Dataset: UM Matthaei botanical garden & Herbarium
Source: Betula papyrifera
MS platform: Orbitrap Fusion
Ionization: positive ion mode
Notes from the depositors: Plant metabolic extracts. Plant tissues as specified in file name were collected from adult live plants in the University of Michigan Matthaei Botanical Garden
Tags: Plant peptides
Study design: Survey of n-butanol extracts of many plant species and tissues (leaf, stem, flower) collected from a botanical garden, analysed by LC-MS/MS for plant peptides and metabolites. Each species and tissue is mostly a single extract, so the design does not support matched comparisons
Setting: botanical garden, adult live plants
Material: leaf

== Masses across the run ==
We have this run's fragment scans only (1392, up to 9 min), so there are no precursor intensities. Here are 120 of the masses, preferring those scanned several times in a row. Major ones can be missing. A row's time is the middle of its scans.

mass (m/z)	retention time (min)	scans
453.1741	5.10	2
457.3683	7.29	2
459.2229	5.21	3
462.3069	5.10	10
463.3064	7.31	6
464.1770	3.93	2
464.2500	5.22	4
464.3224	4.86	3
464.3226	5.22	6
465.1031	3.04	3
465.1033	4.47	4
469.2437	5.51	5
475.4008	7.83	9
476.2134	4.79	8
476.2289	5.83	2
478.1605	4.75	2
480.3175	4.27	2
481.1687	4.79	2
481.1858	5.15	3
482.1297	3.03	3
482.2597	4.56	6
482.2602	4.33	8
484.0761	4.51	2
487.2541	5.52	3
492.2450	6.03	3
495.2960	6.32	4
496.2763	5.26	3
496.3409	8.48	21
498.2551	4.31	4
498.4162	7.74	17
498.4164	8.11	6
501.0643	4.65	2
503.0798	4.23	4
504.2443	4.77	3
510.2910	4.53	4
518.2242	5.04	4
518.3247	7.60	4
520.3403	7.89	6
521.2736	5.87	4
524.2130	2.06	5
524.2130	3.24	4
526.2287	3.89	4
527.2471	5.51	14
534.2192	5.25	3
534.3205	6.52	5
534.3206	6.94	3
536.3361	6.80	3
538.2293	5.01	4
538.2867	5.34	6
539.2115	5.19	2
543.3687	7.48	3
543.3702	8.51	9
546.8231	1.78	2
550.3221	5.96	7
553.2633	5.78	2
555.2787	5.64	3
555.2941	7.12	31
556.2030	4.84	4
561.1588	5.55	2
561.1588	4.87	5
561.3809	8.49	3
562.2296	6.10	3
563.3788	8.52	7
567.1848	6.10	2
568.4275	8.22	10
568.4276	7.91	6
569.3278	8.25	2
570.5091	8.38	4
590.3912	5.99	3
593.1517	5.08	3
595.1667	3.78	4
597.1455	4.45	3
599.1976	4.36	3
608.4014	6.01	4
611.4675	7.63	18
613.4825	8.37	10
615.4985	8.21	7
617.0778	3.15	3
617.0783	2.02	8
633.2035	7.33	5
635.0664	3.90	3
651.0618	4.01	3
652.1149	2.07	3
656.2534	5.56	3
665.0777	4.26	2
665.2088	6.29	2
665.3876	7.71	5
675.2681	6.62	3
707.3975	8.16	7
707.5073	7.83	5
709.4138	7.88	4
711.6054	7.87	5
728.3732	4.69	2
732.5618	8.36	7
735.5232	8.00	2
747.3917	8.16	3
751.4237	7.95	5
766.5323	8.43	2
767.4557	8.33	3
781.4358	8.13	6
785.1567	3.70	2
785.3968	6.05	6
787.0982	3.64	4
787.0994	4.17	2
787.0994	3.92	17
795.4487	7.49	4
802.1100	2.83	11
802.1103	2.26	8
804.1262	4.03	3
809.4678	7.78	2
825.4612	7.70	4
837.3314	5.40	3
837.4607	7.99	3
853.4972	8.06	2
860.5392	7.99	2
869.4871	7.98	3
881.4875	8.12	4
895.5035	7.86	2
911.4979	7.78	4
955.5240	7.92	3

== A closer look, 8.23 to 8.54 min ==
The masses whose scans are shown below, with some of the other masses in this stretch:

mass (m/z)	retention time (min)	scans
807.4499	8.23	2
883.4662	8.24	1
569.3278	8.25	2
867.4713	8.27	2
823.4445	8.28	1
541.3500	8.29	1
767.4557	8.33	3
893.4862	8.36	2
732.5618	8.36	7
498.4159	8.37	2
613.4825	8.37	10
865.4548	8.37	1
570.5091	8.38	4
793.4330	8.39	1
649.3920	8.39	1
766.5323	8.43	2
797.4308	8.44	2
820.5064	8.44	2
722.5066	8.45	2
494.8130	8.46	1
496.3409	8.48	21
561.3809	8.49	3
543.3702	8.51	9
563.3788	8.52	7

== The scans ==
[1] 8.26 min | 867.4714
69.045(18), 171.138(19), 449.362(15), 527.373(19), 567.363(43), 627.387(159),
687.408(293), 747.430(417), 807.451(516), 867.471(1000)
Best ion formula, uncertain: C43H72NaO16+. (p = 0.58).
Assigned peaks: 747.430 C39H64NaO12+ | 807.451 C41H68NaO14+ (C2H4O2 lost) | 867.471 C43H72NaO16+ (precursor)

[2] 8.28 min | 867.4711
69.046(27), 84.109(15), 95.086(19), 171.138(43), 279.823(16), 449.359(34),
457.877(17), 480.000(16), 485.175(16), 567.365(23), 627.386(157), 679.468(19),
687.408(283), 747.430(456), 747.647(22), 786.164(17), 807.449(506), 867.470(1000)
Best ion formula, uncertain: C43H72NaO16+.

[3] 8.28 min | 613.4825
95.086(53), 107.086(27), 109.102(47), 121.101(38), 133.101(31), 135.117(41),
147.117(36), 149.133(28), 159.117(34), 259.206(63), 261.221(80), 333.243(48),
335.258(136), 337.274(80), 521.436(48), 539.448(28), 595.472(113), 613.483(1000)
The ion is C39H65O5+. (p = 1.00).
Assigned peaks: 95.086 C7H11+ | 107.086 C8H11+ | 109.102 C8H13+ | 121.101 C9H13+ | 133.101 C10H13+ | 135.117 C10H15+ | 147.117 C11H15+ | 149.133 C11H17+ | 159.117 C12H15+ | 259.206 C18H27O+ | 261.221 C18H29O+ | 333.243 C21H33O3+ | 337.274 C21H37O3+ | 521.436 C36H57O2+ (C3H8O3 lost) | 539.448 C36H59O3+ (C3H6O2 lost) | 613.483 C39H65O5+ (precursor)

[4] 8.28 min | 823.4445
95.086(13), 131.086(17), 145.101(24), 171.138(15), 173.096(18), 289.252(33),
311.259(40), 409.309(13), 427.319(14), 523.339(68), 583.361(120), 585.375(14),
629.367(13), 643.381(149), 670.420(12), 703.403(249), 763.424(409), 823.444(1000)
Losses from the precursor: C2H4O2 to 763.424, C6H12O6 to 643.381. Fragments with one fitting formula: 145.101 C11H13+. No confident formula. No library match.

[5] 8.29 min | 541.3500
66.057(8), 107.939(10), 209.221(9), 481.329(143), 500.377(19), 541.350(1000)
Best ion formula, uncertain: C31H50NaO6+.

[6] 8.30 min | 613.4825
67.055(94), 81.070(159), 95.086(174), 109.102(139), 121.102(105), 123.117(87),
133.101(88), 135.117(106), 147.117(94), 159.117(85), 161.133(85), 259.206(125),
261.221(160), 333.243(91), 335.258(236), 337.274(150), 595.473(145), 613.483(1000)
The ion is C39H65O5+. (p = 1.00). Class: Glycerolipids.
Assigned peaks: 67.055 C5H7+ | 81.070 C6H9+ | 95.086 C7H11+ | 109.102 C8H13+ | 121.102 C9H13+ | 123.117 C9H15+ | 133.101 C10H13+ | 135.117 C10H15+ | 147.117 C11H15+ | 159.117 C12H15+ | 161.133 C12H17+ | 259.206 C18H27O+ | 261.221 C18H29O+ | 333.243 C21H33O3+ | 595.473 C39H63O4+ (H2O lost) | 613.483 C39H65O5+ (precursor)

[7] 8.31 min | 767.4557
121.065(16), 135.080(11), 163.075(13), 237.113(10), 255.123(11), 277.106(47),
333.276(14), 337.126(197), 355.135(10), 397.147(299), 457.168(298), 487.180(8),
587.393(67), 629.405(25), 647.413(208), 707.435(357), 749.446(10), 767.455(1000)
Likely formula C39H68O13 ([M+Na]+, ion C39H68NaO13+).

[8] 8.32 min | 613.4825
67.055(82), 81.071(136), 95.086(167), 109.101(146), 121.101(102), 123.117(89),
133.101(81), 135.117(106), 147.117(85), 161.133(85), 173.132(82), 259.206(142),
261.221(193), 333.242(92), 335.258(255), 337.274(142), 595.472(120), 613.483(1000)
The ion is C39H65O5+. (p = 1.00). Class: Glycerolipids.
Assigned peaks: 67.055 C5H7+ | 81.071 C6H9+ | 95.086 C7H11+ | 109.101 C8H13+ | 121.101 C9H13+ | 123.117 C9H15+ | 133.101 C10H13+ | 135.117 C10H15+ | 147.117 C11H15+ | 161.133 C12H17+ | 173.132 C13H17+ | 259.206 C18H27O+ | 261.221 C18H29O+ | 337.274 C21H37O3+ | 613.483 C39H65O5+ (precursor)

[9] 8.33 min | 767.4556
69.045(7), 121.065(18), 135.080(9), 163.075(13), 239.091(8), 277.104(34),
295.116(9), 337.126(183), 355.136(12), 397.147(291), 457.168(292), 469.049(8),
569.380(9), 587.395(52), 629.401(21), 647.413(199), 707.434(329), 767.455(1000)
Likely formula C39H68O13 ([M+Na]+, ion C39H68NaO13+).

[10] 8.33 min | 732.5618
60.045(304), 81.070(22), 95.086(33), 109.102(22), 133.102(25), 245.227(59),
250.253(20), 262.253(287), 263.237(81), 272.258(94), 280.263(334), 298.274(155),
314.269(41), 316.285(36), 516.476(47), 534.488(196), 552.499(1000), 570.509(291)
The ion is C40H78NO10+.

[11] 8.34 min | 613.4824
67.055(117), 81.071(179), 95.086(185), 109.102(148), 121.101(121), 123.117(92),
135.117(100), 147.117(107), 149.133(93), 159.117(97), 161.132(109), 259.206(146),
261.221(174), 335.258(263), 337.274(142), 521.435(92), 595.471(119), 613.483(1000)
The ion is C39H65O5+. (p = 1.00). Class: Glycerolipids.
Assigned peaks: 67.055 C5H7+ | 81.071 C6H9+ | 95.086 C7H11+ | 109.102 C8H13+ | 121.101 C9H13+ | 123.117 C9H15+ | 135.117 C10H15+ | 147.117 C11H15+ | 149.133 C11H17+ | 159.117 C12H15+ | 161.132 C12H17+ | 259.206 C18H27O+ | 261.221 C18H29O+ | 337.274 C21H37O3+ | 613.483 C39H65O5+ (precursor)

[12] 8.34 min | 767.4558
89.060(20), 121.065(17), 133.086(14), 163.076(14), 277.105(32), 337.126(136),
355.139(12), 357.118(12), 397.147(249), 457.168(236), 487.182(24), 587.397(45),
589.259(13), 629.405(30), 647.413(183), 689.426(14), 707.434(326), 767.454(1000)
Likely formula C39H68O13 ([M+Na]+, ion C39H68NaO13+).

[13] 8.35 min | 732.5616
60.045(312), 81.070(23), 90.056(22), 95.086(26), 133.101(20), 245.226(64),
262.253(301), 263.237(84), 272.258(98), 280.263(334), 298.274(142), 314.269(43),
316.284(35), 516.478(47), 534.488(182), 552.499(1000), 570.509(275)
The ion is C40H78NO10+.

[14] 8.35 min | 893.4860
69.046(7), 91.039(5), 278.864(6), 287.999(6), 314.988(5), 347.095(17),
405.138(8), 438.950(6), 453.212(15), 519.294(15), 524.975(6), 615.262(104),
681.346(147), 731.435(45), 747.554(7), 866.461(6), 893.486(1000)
Best ion formula, uncertain: C45H74NaO16+. A better scan would help confirm this.

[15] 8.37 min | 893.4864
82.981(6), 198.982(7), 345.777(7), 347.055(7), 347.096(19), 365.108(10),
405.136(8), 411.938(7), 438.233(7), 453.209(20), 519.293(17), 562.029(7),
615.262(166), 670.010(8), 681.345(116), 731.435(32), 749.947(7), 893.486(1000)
Best ion formula, uncertain: C45H74NaO16+. A better scan would help confirm this.

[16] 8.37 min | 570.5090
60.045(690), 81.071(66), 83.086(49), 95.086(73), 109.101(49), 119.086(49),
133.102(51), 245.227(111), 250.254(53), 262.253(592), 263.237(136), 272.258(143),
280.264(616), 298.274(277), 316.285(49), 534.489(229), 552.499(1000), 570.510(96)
Likely formula C34H67NO5 ([M+H]+, ion C34H68NO5+). (p = 1.00).
Assigned peaks: 60.045 C2H6NO+ | 81.071 C6H9+ | 83.086 C6H11+ | 95.086 C7H11+ | 109.101 C8H13+ | 119.086 C9H11+ | 133.102 C10H13+ | 245.227 C18H29+ | 250.254 C17H32N+ | 262.253 C18H32N+ | 272.258 C16H34NO2+ | 280.264 C18H34NO+ | 298.274 C18H36NO2+ | 316.285 C18H38NO3+ | 534.489 C34H64NO3+ (2 H2O lost) | 552.499 C34H66NO4+ (H2O lost) | 570.510 C34H68NO5+ (precursor)

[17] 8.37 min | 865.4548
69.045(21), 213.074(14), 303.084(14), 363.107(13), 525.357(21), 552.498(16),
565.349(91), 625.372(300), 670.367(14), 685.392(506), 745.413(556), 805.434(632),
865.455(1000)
Losses from the precursor: C2H4O2 to 805.434, C6H12O6 to 685.392. No confident formula. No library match.

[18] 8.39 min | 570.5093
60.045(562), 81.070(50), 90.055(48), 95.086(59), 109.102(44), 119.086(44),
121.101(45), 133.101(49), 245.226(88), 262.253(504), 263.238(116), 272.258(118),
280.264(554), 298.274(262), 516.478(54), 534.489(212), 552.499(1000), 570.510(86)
Likely formula C34H67NO5 ([M+H]+, ion C34H68NO5+). (p = 1.00).
Assigned peaks: 60.045 C2H6NO+ | 81.070 C6H9+ | 90.055 C3H8NO2+ | 95.086 C7H11+ | 109.102 C8H13+ | 119.086 C9H11+ | 121.101 C9H13+ | 133.101 C10H13+ | 245.226 C18H29+ | 262.253 C18H32N+ | 263.238 C18H31O+ | 280.264 C18H34NO+ | 298.274 C18H36NO2+ | 534.489 C34H64NO3+ (2 H2O lost) | 552.499 C34H66NO4+ (H2O lost) | 570.510 C34H68NO5+ (precursor)

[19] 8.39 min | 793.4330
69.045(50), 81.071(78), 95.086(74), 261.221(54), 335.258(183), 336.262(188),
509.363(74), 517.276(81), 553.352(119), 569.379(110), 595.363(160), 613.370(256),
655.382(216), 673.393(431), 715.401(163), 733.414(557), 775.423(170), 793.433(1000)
Best ion formula, uncertain: C40H66NaO14+. Another ion of the same compound would help confirm this. (p = 0.66).
Assigned peaks: 81.071 C6H9+ | 95.086 C7H11+ | 261.221 C16H30NaO+ | 509.363 C33H49O4+ | 553.352 C32H50NaO6+ | 595.363 C34H52NaO7+ | 655.382 C36H56NaO9+ | 673.393 C36H58NaO10+ | 733.414 C38H62NaO12+ (C2H4O2 lost) | 793.433 C40H66NaO14+ (precursor)

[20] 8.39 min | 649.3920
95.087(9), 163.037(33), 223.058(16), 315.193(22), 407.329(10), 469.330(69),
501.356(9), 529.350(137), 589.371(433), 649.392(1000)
Losses from the precursor: C2H4O2 to 589.371, C6H12O6 to 469.330. No confident formula. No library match.

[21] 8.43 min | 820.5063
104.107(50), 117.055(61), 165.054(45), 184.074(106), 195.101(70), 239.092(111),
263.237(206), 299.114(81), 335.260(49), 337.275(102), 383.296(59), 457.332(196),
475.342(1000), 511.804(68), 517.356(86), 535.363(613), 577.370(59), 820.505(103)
Best ion formula, uncertain: C41H74NO15+. Another ion of the same compound would help confirm this. (p = 0.76).
Assigned peaks: 117.055 C5H9O3+ | 165.054 C9H9O3+ | 195.101 C11H15O3+ | 239.092 C12H15O5+ | 263.237 C18H31O+ | 299.114 C14H19O7+ | 335.260 C21H35O3+ | 337.275 C21H37O3+ | 383.296 C26H39O2+ | 475.342 C29H47O5+ | 820.505 C41H74NO15+ (precursor)

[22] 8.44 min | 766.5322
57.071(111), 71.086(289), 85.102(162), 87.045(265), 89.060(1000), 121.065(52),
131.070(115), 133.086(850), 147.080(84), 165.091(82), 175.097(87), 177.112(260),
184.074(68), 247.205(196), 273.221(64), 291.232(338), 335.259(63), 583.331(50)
Tentatively CCCCCCCCCc1ccc(OCCOCCOCCOCCOCCOCCOCCOCCOCCOCCOCCOCCO)cc1 or a related isomer (C39H72O13, [M+NH4]+). (p = 0.52).
Possible structures for C39H72O13 [M+NH4]+ (probability): CCCCCCCCCc1ccc(OCCOCCOCCOCCOCCOCCOCCOCCOCCOCCOCCOCCO)cc1, p=33% | CCCCCCC(C)(C)c1ccc(OCCOCCOCCOCCOCCOCCOCCOCCOCCOCCOCCOCCO)cc1, p=4% | none of these, p=63%
Assigned peaks: 57.071 C4H9+ | 71.086 C5H11+ | 85.102 C6H13+ | 87.045 C4H7O2+ | 89.060 C4H9O2+ | 121.065 C8H9O+ | 131.070 C6H11O3+ | 133.086 C6H13O3+ | 147.080 C10H11O+ | 165.091 C10H13O2+ | 175.097 C8H15O4+ | 177.112 C8H17O4+ | 247.205 C17H27O+ | 291.232 C19H31O2+ | 335.259 C21H35O3+

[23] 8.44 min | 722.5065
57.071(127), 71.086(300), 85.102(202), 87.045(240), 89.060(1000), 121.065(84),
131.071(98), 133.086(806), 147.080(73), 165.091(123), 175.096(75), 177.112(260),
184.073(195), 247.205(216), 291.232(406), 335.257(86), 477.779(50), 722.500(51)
Tentatively CCCCCCCCCc1ccc(OCCOCCOCCOCCOCCOCCOCCOCCOCCOCCOCCO)cc1 or a related isomer (C37H68O12, [M+NH4]+). (p = 0.52). Class: Phenol ethers.
Possible structures for C37H68O12 [M+NH4]+ (probability): CCCCCCCCCc1ccc(OCCOCCOCCOCCOCCOCCOCCOCCOCCOCCOCCO)cc1, p=37% | CCCCCCC(C)(C)c1ccc(OCCOCCOCCOCCOCCOCCOCCOCCOCCOCCOCCO)cc1, p=11% | CCC(C)CCC(CC)c1ccc(OCCOCCOCCOCCOCCOCCOCCOCCOCCOCCOCCO)cc1, p=6% | none of these, p=46%
Assigned peaks: 57.071 C4H9+ | 71.086 C5H11+ | 85.102 C6H13+ | 87.045 C4H7O2+ | 89.060 C4H9O2+ | 121.065 C8H9O+ | 131.071 C6H11O3+ | 133.086 C6H13O3+ | 147.080 C10H11O+ | 165.091 C10H13O2+ | 175.096 C8H15O4+ | 177.112 C8H17O4+ | 247.205 C17H27O+ | 291.232 C19H31O2+ | 722.500 C37H72NO12+ (precursor)

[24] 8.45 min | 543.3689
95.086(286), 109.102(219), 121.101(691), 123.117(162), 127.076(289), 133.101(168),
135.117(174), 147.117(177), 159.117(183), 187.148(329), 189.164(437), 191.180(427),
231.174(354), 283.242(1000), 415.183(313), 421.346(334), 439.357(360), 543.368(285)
Best ion formula, uncertain: C33H51O6+. Another ion of the same compound would help confirm this. (p = 0.88).
Assigned peaks: 95.086 C7H11+ | 109.102 C8H13+ | 121.101 C9H13+ | 123.117 C9H15+ | 127.076 C7H11O2+ | 133.101 C10H13+ | 135.117 C10H15+ | 147.117 C11H15+ | 159.117 C12H15+ | 187.148 C14H19+ | 189.164 C14H21+ | 191.180 C14H23+ | 231.174 C16H23O+ | 283.242 C21H31+ | 439.357 C30H47O2+ | 543.368 C33H51O6+ (precursor)

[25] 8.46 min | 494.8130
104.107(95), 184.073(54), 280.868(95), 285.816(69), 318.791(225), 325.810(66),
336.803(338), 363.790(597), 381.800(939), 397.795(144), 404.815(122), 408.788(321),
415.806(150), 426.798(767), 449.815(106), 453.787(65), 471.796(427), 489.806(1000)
Reads as inorganic or metal-containing ion. (p = 0.80)

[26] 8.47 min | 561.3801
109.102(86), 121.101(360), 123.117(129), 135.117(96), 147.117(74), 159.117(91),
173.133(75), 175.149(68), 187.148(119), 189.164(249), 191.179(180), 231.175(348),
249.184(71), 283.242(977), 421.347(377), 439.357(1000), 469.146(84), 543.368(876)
Likely formula C33H52O7 ([M+H]+, ion C33H53O7+). (p = 0.86).
Assigned peaks: 109.102 C8H13+ | 121.101 C9H13+ | 123.117 C9H15+ | 135.117 C10H15+ | 147.117 C11H15+ | 159.117 C12H15+ | 173.133 C13H17+ | 175.149 C13H19+ | 187.148 C14H19+ | 189.164 C14H21+ | 191.179 C14H23+ | 231.175 C16H23O+ | 421.347 C30H45O+ | 543.368 C33H51O6+ (H2O lost)

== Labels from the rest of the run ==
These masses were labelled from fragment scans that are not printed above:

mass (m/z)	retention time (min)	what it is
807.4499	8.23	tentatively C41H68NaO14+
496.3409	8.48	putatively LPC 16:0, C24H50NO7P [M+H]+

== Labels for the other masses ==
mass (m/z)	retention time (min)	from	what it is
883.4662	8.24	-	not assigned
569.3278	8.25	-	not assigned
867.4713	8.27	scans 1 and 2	tentatively C43H72NaO16+
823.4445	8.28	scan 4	not assigned
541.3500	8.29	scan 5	tentatively C31H50NaO6+
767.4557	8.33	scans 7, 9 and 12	probably C39H68O13 [M+Na]+
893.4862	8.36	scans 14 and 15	tentatively C45H74NaO16+
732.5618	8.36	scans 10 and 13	probably C40H78NO10+
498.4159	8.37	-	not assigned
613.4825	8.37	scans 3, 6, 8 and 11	C39H65O5+
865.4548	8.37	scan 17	not assigned
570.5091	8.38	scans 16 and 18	probably C34H67NO5 [M+H]+
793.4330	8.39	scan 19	tentatively C40H66NaO14+
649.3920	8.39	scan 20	not assigned
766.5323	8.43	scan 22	tentatively CCCCCCCCCc1ccc(OCCOCCOCCOCCOCCOCCOCCOCCOCCOCCOCCOCCO)cc1 or an isomer, C39H72O13 [M+NH4]+, usually a lab contaminant
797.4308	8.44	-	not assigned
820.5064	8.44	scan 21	tentatively C41H74NO15+
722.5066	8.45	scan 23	tentatively CCCCCCCCCc1ccc(OCCOCCOCCOCCOCCOCCOCCOCCOCCOCCOCCO)cc1 or an isomer, C37H68O12 [M+NH4]+, usually a lab contaminant
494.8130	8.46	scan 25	probably an inorganic or metal-containing ion
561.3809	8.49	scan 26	probably C33H52O7 [M+H]+
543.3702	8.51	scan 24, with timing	probably [M+H-H2O]+ of the molecule that gives 561.3809 (C33H52O7)
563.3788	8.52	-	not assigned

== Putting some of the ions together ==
- At 8.49 min, 2 masses probably come from one molecule, C33H52O7: 561.3809 [M+H]+ and 543.3702 [M+H-H2O]+.